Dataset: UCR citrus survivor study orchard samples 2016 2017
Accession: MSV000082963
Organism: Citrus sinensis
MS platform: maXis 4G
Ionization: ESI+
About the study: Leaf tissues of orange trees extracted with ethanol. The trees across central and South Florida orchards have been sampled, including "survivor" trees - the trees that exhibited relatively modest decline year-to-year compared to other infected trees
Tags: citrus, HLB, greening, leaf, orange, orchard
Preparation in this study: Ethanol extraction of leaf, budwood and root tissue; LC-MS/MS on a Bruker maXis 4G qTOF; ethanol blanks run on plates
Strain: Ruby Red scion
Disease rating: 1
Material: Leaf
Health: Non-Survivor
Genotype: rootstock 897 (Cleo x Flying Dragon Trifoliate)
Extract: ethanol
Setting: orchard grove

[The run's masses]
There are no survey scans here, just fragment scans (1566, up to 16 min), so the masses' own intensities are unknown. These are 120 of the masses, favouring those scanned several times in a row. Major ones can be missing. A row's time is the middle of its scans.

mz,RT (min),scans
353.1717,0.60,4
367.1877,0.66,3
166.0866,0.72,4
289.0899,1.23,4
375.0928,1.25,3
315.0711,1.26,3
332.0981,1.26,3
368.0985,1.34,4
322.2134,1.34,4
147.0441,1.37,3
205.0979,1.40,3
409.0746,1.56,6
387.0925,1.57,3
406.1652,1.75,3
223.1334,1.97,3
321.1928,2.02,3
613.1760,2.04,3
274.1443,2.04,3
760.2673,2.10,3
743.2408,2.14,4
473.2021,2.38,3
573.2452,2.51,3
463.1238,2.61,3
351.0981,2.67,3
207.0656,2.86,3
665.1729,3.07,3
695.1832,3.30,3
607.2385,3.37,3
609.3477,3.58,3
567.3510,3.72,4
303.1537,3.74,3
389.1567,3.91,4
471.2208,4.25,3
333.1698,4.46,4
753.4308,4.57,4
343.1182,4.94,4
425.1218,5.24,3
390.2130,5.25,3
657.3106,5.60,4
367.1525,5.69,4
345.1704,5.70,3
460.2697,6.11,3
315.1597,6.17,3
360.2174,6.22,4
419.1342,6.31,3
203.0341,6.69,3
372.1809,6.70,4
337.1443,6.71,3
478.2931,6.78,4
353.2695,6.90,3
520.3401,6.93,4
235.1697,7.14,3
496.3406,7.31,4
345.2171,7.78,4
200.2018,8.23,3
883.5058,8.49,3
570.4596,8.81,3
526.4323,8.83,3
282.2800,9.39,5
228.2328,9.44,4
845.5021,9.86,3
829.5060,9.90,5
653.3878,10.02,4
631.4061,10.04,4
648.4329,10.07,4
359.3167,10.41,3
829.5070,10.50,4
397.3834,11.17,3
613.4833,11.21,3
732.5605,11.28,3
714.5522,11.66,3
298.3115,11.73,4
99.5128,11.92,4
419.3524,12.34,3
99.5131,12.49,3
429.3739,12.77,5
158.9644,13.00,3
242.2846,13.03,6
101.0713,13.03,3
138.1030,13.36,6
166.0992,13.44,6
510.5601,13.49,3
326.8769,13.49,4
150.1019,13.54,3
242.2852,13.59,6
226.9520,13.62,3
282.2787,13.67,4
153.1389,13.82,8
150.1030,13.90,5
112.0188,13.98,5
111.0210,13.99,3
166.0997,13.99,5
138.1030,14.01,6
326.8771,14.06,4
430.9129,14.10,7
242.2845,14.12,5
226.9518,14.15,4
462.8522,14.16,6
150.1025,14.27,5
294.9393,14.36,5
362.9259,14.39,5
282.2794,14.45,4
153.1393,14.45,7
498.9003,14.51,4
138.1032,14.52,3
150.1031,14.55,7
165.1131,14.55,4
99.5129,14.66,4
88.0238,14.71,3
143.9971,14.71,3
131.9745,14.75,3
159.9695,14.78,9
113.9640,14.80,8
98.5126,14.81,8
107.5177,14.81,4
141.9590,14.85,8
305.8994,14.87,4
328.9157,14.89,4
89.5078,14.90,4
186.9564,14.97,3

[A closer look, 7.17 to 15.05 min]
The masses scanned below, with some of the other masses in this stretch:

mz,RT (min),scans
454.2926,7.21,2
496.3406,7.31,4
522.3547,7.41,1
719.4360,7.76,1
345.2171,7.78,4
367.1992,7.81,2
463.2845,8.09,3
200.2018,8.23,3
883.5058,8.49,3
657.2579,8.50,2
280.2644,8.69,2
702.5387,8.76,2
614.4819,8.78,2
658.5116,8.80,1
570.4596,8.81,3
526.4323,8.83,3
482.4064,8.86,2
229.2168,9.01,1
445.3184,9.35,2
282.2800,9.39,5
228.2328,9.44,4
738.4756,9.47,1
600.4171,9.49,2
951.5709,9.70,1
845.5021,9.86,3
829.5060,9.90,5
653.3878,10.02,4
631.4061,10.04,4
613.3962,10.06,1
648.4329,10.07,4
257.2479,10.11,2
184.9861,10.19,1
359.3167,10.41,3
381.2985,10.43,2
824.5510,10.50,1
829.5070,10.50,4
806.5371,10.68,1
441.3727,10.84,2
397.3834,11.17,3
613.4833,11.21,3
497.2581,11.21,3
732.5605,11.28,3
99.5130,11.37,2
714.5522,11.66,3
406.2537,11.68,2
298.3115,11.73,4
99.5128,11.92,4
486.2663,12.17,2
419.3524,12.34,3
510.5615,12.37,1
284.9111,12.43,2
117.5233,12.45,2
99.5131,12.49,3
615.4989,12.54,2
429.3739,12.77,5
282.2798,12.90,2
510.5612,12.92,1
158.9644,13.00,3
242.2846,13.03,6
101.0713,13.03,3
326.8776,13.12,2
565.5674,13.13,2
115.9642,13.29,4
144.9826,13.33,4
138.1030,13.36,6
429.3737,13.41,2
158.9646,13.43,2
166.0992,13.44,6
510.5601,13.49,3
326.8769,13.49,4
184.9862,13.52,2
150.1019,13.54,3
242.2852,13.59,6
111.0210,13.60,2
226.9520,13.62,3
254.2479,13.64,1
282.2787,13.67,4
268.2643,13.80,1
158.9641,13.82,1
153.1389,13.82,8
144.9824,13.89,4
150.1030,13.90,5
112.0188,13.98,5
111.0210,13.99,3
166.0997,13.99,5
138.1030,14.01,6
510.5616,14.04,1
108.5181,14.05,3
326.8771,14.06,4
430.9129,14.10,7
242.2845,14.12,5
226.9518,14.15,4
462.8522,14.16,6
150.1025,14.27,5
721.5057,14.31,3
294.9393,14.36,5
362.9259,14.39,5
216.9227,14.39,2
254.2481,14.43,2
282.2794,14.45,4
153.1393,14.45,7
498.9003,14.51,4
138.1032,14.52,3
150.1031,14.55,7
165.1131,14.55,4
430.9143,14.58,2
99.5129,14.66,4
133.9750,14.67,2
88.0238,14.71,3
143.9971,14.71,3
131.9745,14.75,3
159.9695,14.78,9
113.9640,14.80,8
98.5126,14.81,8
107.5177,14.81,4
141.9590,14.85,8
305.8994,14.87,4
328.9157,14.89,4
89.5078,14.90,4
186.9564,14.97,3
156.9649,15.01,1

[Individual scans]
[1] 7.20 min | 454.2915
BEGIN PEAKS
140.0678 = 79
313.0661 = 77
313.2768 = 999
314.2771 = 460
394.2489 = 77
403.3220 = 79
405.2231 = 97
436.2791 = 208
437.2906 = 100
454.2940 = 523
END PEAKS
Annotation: Lipid: LPE 16:0 (C21H44NO7P, [M+H]+).
Peak formulas, by exact mass: 313.2768: C19H37O3+; 454.2940: precursor

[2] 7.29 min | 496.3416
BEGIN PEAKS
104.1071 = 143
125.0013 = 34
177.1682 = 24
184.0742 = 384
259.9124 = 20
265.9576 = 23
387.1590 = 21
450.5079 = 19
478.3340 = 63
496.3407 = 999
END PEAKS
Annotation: Fragments are those of a lysophosphatidylcholine. Mass fits LPC 16:0, C24H50NO7P, as [M+H]+.
Peak formulas, by exact mass: 104.1071: C5H14NO+; 125.0013: C2H6O4P+; 184.0742: C5H15NO4P+; 478.3340: C24H49NO6P+; 496.3407: precursor

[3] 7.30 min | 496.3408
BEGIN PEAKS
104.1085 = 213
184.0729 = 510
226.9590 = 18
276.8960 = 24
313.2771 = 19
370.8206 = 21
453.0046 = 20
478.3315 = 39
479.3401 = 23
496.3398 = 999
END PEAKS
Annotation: lysophosphatidylcholine; LPC 16:0; C24H50NO7P; [M+H]+.
Peak formulas, by exact mass: 184.0729: C5H15NO4P+; 478.3315: C24H49NO6P+; 496.3398: precursor

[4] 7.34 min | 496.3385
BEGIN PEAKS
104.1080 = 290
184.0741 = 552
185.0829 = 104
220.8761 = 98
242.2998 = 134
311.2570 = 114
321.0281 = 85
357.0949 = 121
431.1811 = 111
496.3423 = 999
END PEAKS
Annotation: Level 3: LPC 16:0 | C24H50NO7P | [M+H]+.
Peak formulas, by exact mass: 104.1080: C5H14NO+; 184.0741: C5H15NO4P+; 496.3423: precursor

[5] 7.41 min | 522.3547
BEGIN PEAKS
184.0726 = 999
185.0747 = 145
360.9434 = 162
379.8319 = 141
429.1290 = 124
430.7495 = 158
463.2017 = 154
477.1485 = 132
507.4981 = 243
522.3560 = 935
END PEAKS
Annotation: Ion formula probably C26H53NO7P+.

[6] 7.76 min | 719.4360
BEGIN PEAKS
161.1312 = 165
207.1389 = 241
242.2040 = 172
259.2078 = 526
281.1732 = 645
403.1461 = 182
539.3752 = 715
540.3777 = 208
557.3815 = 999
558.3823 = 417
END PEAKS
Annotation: Precursor loses C6H10O5 to 557.3815, C6H12O6 to 539.3752. No confident formula. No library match.

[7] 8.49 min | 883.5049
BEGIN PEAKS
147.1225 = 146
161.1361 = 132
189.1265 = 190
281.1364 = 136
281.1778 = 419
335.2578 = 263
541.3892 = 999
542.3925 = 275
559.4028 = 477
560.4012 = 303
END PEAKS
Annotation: Ion formula probably C46H75O16+. A better scan would help confirm this. (p = 0.80).
Peak formulas, by exact mass: 335.2578: C21H35O3+; 541.3892: C34H53O5+; 559.4028: C34H55O6+

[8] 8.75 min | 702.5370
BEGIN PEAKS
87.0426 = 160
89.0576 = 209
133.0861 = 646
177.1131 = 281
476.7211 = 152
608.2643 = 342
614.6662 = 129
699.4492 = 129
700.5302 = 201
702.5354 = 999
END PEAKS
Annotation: Ion formula probably C35H76NO12+.

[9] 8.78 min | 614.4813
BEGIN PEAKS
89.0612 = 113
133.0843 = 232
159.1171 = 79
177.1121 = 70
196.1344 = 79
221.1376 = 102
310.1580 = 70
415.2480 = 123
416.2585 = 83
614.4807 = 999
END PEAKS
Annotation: Small ions: 159.1171 C12H15+. No confident formula. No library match.

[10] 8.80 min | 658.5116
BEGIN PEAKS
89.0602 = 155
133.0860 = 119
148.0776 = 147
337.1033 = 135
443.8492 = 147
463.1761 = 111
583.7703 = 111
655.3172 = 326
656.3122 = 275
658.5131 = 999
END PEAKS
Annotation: Ion formula probably C33H72NO11+. The call may need more than this one scan.

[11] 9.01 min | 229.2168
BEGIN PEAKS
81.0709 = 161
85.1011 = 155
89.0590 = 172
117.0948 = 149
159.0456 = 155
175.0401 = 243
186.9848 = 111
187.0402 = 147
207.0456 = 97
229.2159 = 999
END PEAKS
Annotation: Ion formula probably C14H29O2+.

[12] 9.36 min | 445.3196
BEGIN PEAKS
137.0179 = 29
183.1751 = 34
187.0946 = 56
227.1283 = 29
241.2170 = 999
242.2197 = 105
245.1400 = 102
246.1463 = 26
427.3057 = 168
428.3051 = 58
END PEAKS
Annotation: Candidate ion formulas, none certain: C25H41N4O3+ 0.09. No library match.

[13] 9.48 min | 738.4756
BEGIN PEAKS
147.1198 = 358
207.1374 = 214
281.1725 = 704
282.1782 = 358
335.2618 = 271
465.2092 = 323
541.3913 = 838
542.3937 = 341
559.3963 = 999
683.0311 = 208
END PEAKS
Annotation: No confident formula. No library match.

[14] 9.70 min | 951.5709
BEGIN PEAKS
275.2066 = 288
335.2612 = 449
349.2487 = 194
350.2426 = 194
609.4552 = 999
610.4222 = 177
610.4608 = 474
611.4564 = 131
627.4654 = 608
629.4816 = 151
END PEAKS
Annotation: Ion formula probably C51H83O16+. (p = 0.58).
Candidates for C51H82O16 [M+H]+, with the chance of each: COC1C=CC(C)C(C(C)C(OC)C(C)CCC(=O)C(C)C(CC(=O)O)OC)OC(=O)C=CC=C(C)CC(OC)C(OC)C2=CC(=O)OC(C2O)C(C)C(OC)CC(OC)C=CC(C)C(O)C1 (0.14); something else (0.86)
Peak formulas, by exact mass: 335.2612: C21H35O3+; 609.4552: C39H61O5+; 610.4222: C38H58O6+•; 611.4564: C35H63O8+; 627.4654: C39H63O6+; 629.4816: C39H65O6+

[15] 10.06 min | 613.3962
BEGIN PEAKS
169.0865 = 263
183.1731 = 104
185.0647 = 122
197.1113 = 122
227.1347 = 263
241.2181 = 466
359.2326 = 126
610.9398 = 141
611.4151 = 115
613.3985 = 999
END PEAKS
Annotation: No confident formula. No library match.

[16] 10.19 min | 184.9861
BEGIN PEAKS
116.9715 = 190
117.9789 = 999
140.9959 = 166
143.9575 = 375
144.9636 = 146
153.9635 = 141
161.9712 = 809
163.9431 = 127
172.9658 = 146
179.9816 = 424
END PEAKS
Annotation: Reads as inorganic or metal-containing ion. (p = 0.80)

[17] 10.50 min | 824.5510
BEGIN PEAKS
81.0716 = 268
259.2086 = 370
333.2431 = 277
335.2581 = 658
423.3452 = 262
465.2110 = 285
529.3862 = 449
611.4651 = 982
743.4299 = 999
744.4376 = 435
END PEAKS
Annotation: No confident formula. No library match.

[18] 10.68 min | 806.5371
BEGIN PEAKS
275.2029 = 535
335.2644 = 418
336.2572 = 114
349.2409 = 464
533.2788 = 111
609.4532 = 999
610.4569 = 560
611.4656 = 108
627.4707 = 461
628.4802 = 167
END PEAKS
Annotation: No confident formula. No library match.

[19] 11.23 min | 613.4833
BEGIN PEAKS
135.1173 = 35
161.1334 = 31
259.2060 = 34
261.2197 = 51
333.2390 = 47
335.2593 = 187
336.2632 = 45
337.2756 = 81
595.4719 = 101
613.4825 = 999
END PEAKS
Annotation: Ion C39H65O5+, likely [M+H]+ of C39H64O5; structure open. (p = 0.92).
Peak formulas, by exact mass: 135.1173: C10H15+; 161.1334: C12H17+; 259.2060: C18H27O+; 335.2593: C21H35O3+; 337.2756: C21H37O3+; 595.4719: C39H63O4+; 613.4825: precursor

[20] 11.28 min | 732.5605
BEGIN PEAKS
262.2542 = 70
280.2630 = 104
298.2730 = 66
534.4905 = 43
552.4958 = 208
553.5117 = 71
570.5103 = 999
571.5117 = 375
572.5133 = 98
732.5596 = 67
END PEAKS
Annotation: Ion C40H78NO10+, likely [M+H]+ of C40H77NO10; structure open. (p = 0.98).
Peak formulas, by exact mass: 262.2542: C18H32N+; 280.2630: C18H34NO+; 534.4905: C34H64NO3+; 552.4958: C38H64O2+•; 570.5103: C34H68NO5+; 732.5596: precursor

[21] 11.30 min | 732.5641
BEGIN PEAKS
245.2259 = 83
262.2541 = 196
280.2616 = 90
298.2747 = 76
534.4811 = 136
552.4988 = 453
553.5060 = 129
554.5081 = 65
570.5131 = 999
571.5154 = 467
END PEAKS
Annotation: Ion C40H78NO10+, likely [M+H]+ of C40H77NO10; structure open. (p = 0.94). Class: Sphingolipids.
Peak formulas, by exact mass: 245.2259: C18H29+; 262.2541: C18H32N+; 298.2747: C18H36NO2+; 534.4811: C38H62O+•; 552.4988: C34H66NO4+; 570.5131: C34H68NO5+

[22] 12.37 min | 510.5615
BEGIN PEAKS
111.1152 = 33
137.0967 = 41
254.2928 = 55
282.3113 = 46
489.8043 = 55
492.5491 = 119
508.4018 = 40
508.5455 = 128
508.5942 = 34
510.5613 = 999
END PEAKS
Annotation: Ion formula probably C34H72NO+.

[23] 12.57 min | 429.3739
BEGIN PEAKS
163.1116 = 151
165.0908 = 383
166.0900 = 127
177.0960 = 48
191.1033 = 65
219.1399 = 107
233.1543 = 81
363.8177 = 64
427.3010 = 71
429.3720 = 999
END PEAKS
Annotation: Ion formula C29H49O2+; adduct and structure open. (p = 0.93).
Peak formulas, by exact mass: 163.1116: C11H15O+; 165.0908: C10H13O2+; 219.1399: C14H19O2+; 233.1543: C15H21O2+; 429.3720: precursor

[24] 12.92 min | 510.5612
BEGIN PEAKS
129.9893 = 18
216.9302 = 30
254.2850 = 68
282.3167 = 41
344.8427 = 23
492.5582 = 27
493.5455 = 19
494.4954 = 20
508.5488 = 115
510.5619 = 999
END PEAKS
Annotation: Ion formula probably C34H72NO+.

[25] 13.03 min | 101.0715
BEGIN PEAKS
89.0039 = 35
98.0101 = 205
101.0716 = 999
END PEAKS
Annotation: Ion formula probably C4H9N2O+. A better scan would help confirm this.

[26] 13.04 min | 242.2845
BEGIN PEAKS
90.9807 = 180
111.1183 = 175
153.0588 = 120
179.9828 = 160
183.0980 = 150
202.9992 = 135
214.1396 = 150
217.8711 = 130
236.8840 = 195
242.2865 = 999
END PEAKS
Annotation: Ion formula C16H36N+; adduct and structure open.

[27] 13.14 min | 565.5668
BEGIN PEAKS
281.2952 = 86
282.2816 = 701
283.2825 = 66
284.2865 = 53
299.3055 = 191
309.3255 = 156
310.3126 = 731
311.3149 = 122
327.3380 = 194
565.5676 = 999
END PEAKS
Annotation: [M+H]+ of C36H72N2O2; probably N-[2-(hexadecanoylamino)ethyl]octadecanamide, CCCCCCCCCCCCCCCCCC(=O)NCCNC(=O)CCCCCCCCCCCCCCC or a near isomer. (p = 0.72).
Peak formulas, by exact mass: 281.2952: C18H37N2+; 282.2816: C18H36NO+; 299.3055: C18H39N2O+; 309.3255: C20H41N2+; 310.3126: C20H40NO+; 327.3380: C20H43N2O+; 565.5676: precursor

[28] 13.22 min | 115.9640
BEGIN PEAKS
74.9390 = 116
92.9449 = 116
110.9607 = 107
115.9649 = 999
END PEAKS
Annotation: Reads as inorganic or metal-containing ion. (p = 0.80)

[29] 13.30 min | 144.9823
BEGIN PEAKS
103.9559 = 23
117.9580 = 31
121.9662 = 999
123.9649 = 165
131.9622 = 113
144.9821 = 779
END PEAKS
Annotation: Reads as inorganic or metal-containing ion. (p = 0.80)

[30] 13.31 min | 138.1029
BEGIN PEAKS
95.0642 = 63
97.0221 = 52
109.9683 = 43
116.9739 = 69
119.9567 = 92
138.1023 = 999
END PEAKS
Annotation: Ion C7H12N3+, likely [M+H]+ of C7H11N3; structure open.

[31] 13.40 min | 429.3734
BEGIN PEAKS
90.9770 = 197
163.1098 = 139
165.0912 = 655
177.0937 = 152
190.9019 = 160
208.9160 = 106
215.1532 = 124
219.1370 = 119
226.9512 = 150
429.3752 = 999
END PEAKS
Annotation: Ion formula C29H49O2+; adduct and structure open.

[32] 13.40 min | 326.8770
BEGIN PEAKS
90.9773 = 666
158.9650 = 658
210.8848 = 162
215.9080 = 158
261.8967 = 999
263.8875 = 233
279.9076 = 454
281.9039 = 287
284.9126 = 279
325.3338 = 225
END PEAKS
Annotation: Reads as inorganic or metal-containing ion. A better scan would help confirm this. (p = 0.55)

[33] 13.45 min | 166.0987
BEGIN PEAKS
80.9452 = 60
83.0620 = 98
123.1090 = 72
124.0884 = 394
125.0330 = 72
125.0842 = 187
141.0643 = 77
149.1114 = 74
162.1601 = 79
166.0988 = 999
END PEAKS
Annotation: Ion formula probably C8H12N3O+. A better scan would help confirm this.

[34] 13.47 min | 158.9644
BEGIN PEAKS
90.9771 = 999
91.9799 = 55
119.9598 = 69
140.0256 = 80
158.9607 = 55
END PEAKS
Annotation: Reads as salt cluster ion. A better scan would help confirm this. (p = 0.91)

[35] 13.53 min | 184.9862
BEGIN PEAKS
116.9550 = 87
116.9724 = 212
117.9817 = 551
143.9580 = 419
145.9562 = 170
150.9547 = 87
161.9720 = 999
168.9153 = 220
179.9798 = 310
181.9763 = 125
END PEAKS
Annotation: Reads as inorganic or metal-containing ion. (p = 0.80)

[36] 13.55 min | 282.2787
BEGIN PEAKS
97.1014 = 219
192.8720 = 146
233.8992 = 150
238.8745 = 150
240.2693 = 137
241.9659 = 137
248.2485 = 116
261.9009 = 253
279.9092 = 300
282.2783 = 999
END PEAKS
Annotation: Ion formula probably C18H36NO+. Much of the strong signal is not assigned to this ion.

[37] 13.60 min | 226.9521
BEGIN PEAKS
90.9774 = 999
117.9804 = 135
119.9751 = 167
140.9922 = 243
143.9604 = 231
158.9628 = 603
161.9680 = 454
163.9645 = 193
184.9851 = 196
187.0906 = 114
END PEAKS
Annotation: Reads as salt cluster ion. A better scan would help confirm this. (p = 0.78)

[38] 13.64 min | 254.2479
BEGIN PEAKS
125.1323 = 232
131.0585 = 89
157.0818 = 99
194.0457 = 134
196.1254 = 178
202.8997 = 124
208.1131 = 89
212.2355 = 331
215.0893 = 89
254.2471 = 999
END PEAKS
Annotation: Ion formula probably C16H32NO+.

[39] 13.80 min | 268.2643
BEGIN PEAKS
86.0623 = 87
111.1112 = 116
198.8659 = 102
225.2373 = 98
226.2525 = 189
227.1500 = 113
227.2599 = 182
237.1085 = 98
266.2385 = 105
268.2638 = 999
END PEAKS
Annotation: Ion formula probably C17H34NO+.

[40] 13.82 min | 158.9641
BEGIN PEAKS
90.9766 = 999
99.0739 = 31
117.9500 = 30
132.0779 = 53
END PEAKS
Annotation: Reads as salt cluster ion. A better scan would help confirm this. (p = 0.93)

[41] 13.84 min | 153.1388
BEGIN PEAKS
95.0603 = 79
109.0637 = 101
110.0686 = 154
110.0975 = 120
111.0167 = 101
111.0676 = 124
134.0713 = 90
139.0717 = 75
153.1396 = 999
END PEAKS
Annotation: Ion formula C9H17N2+; adduct and structure open. A better scan would help confirm this.

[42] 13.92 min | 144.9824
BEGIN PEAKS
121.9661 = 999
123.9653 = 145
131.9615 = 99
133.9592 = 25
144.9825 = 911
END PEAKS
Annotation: Reads as inorganic or metal-containing ion. (p = 0.80)

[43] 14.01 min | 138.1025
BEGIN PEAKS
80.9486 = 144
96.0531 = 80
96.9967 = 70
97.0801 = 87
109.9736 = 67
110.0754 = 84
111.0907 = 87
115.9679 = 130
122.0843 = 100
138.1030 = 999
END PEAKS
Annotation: Ion C7H12N3+, likely [M+H]+ of C7H11N3; structure open.

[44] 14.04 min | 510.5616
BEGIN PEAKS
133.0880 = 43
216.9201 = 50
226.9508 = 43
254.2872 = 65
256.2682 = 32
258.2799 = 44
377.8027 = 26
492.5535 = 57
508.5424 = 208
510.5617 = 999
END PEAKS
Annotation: Ion formula probably C34H72NO+.

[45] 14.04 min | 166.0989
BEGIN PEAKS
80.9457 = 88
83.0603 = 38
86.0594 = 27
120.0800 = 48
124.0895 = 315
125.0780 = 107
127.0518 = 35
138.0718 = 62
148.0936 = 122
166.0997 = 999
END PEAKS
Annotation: Precursor loses C2H2O to 124.0895. Small ions: 83.0603 C4H7N2+. No confident formula. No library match.

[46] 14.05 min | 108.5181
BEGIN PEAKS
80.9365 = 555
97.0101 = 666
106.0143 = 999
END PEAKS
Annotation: Reads as inorganic or metal-containing ion. A better scan would help confirm this. (p = 0.62)

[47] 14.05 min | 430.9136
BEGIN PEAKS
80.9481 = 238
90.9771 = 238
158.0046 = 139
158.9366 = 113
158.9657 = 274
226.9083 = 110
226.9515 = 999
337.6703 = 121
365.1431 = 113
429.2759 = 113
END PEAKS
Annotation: Reads as salt cluster ion. A better scan would help confirm this. (p = 0.74)

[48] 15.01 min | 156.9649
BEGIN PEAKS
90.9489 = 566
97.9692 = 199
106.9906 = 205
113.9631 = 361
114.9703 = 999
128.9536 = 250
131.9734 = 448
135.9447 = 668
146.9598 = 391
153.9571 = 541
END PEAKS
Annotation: Reads as inorganic or metal-containing ion. A better scan would help confirm this. (p = 0.78)

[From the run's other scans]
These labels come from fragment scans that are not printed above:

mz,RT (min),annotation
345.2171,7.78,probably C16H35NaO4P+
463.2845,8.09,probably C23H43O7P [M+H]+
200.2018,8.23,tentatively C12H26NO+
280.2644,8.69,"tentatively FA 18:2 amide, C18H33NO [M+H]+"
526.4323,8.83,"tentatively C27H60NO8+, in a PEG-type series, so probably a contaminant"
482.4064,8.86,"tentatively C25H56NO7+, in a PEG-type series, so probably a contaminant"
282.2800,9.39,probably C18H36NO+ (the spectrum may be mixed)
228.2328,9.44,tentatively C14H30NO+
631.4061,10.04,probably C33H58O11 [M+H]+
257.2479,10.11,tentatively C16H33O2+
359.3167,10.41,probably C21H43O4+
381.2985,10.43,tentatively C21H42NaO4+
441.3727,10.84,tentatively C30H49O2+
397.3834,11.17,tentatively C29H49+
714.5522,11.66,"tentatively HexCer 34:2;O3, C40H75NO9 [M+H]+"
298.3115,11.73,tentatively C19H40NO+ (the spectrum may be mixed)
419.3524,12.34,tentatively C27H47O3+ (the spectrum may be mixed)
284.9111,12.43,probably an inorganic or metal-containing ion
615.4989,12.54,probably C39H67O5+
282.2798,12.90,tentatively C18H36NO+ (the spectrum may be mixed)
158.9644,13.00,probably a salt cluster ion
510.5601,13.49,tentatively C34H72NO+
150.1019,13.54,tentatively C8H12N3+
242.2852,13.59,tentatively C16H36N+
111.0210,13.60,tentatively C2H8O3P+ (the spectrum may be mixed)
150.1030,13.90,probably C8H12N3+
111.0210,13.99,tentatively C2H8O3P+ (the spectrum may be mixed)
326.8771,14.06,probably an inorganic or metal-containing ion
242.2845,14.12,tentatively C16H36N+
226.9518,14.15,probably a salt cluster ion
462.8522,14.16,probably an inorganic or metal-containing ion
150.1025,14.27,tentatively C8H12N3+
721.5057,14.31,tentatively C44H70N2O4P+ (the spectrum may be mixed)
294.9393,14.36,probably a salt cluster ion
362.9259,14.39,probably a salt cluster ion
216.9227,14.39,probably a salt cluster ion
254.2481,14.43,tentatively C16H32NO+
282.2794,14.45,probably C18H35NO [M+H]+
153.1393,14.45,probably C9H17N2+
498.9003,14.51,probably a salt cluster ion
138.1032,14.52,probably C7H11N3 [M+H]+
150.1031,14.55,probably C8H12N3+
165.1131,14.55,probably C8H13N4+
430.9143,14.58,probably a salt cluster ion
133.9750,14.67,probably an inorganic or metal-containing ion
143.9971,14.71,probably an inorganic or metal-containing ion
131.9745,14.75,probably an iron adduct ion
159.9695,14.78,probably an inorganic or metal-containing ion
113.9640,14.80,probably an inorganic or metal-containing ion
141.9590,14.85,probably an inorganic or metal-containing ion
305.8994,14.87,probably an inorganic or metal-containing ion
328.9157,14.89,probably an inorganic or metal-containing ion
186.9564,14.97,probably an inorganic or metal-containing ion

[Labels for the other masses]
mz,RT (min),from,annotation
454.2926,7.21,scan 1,"LPE 16:0, C21H44NO7P [M+H]+"
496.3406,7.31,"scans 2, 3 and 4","LPC 16:0, C24H50NO7P [M+H]+"
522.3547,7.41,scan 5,tentatively C26H53NO7P+
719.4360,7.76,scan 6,unlabelled
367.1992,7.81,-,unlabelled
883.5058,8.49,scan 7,tentatively C46H75O16+
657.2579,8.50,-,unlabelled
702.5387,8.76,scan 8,"tentatively C35H76NO12+, in a PEG-type series, so probably a contaminant"
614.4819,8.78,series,"probably an ethoxylated polymer, in a series with steps of C2H4O"
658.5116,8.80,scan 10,"tentatively C33H72NO11+, in a PEG-type series, so probably a contaminant"
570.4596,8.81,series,"probably an ethoxylated polymer, in a series with steps of C2H4O"
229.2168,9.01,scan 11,tentatively C14H29O2+
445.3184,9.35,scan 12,unlabelled
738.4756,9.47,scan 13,unlabelled
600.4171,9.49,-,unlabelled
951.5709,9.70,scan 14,tentatively C51H83O16+
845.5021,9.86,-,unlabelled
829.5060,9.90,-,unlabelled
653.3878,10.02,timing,probably [M+Na]+ of the molecule that gives 631.4061 (C33H58O11)
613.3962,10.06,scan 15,unlabelled
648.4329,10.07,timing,probably [M+NH4]+ of the molecule that gives 631.4061 (C33H58O11)
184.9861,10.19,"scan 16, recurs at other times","probably an inorganic or metal-containing ion (perhaps background, or a peak's tail)"
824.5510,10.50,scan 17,unlabelled
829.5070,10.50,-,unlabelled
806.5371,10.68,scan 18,unlabelled
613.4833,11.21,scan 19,probably C39H64O5 [M+H]+
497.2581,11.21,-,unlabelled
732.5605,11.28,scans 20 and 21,probably C40H77NO10 [M+H]+
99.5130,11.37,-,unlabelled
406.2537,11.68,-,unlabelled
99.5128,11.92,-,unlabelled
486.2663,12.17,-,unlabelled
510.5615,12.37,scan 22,tentatively C34H72NO+
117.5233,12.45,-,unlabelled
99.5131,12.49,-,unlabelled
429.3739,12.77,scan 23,C29H49O2+
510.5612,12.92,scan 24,tentatively C34H72NO+
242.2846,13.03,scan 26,probably C16H36N+
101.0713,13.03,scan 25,tentatively C4H9N2O+
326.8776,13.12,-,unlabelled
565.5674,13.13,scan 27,"likely N-[2-(hexadecanoylamino)ethyl]octadecanamide or an isomer, C36H72N2O2 [M+H]+, usually a lab contaminant"
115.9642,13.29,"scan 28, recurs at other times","probably an inorganic or metal-containing ion (perhaps background, or a peak's tail)"
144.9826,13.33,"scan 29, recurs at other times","probably an inorganic or metal-containing ion (perhaps background, or a peak's tail)"
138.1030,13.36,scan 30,probably C7H11N3 [M+H]+
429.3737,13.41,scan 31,probably C29H49O2+
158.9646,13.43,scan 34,probably a salt cluster ion
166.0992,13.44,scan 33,tentatively C8H12N3O+
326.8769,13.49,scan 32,probably an inorganic or metal-containing ion
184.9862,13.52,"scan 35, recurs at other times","probably an inorganic or metal-containing ion (perhaps background, or a peak's tail)"
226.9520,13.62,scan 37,probably a salt cluster ion
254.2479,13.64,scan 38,tentatively C16H32NO+
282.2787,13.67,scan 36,tentatively C18H36NO+ (the spectrum may be mixed)
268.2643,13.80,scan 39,tentatively C17H34NO+
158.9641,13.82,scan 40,probably a salt cluster ion
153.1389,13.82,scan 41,probably C9H17N2+
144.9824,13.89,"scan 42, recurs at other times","probably an inorganic or metal-containing ion (perhaps background, or a peak's tail)"
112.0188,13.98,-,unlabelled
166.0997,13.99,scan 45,unlabelled
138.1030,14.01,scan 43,probably C7H11N3 [M+H]+
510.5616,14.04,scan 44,tentatively C34H72NO+
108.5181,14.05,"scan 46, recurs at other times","probably an inorganic or metal-containing ion (perhaps background, or a peak's tail)"
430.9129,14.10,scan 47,probably a salt cluster ion
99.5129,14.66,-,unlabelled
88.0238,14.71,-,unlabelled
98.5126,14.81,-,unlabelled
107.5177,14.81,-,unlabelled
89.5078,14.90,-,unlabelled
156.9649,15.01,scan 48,probably an inorganic or metal-containing ion

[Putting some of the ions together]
- At 10.04 min, 3 masses probably come from one molecule, C33H58O11: 631.4061 [M+H]+, 653.3878 [M+Na]+ and 648.4329 [M+NH4]+.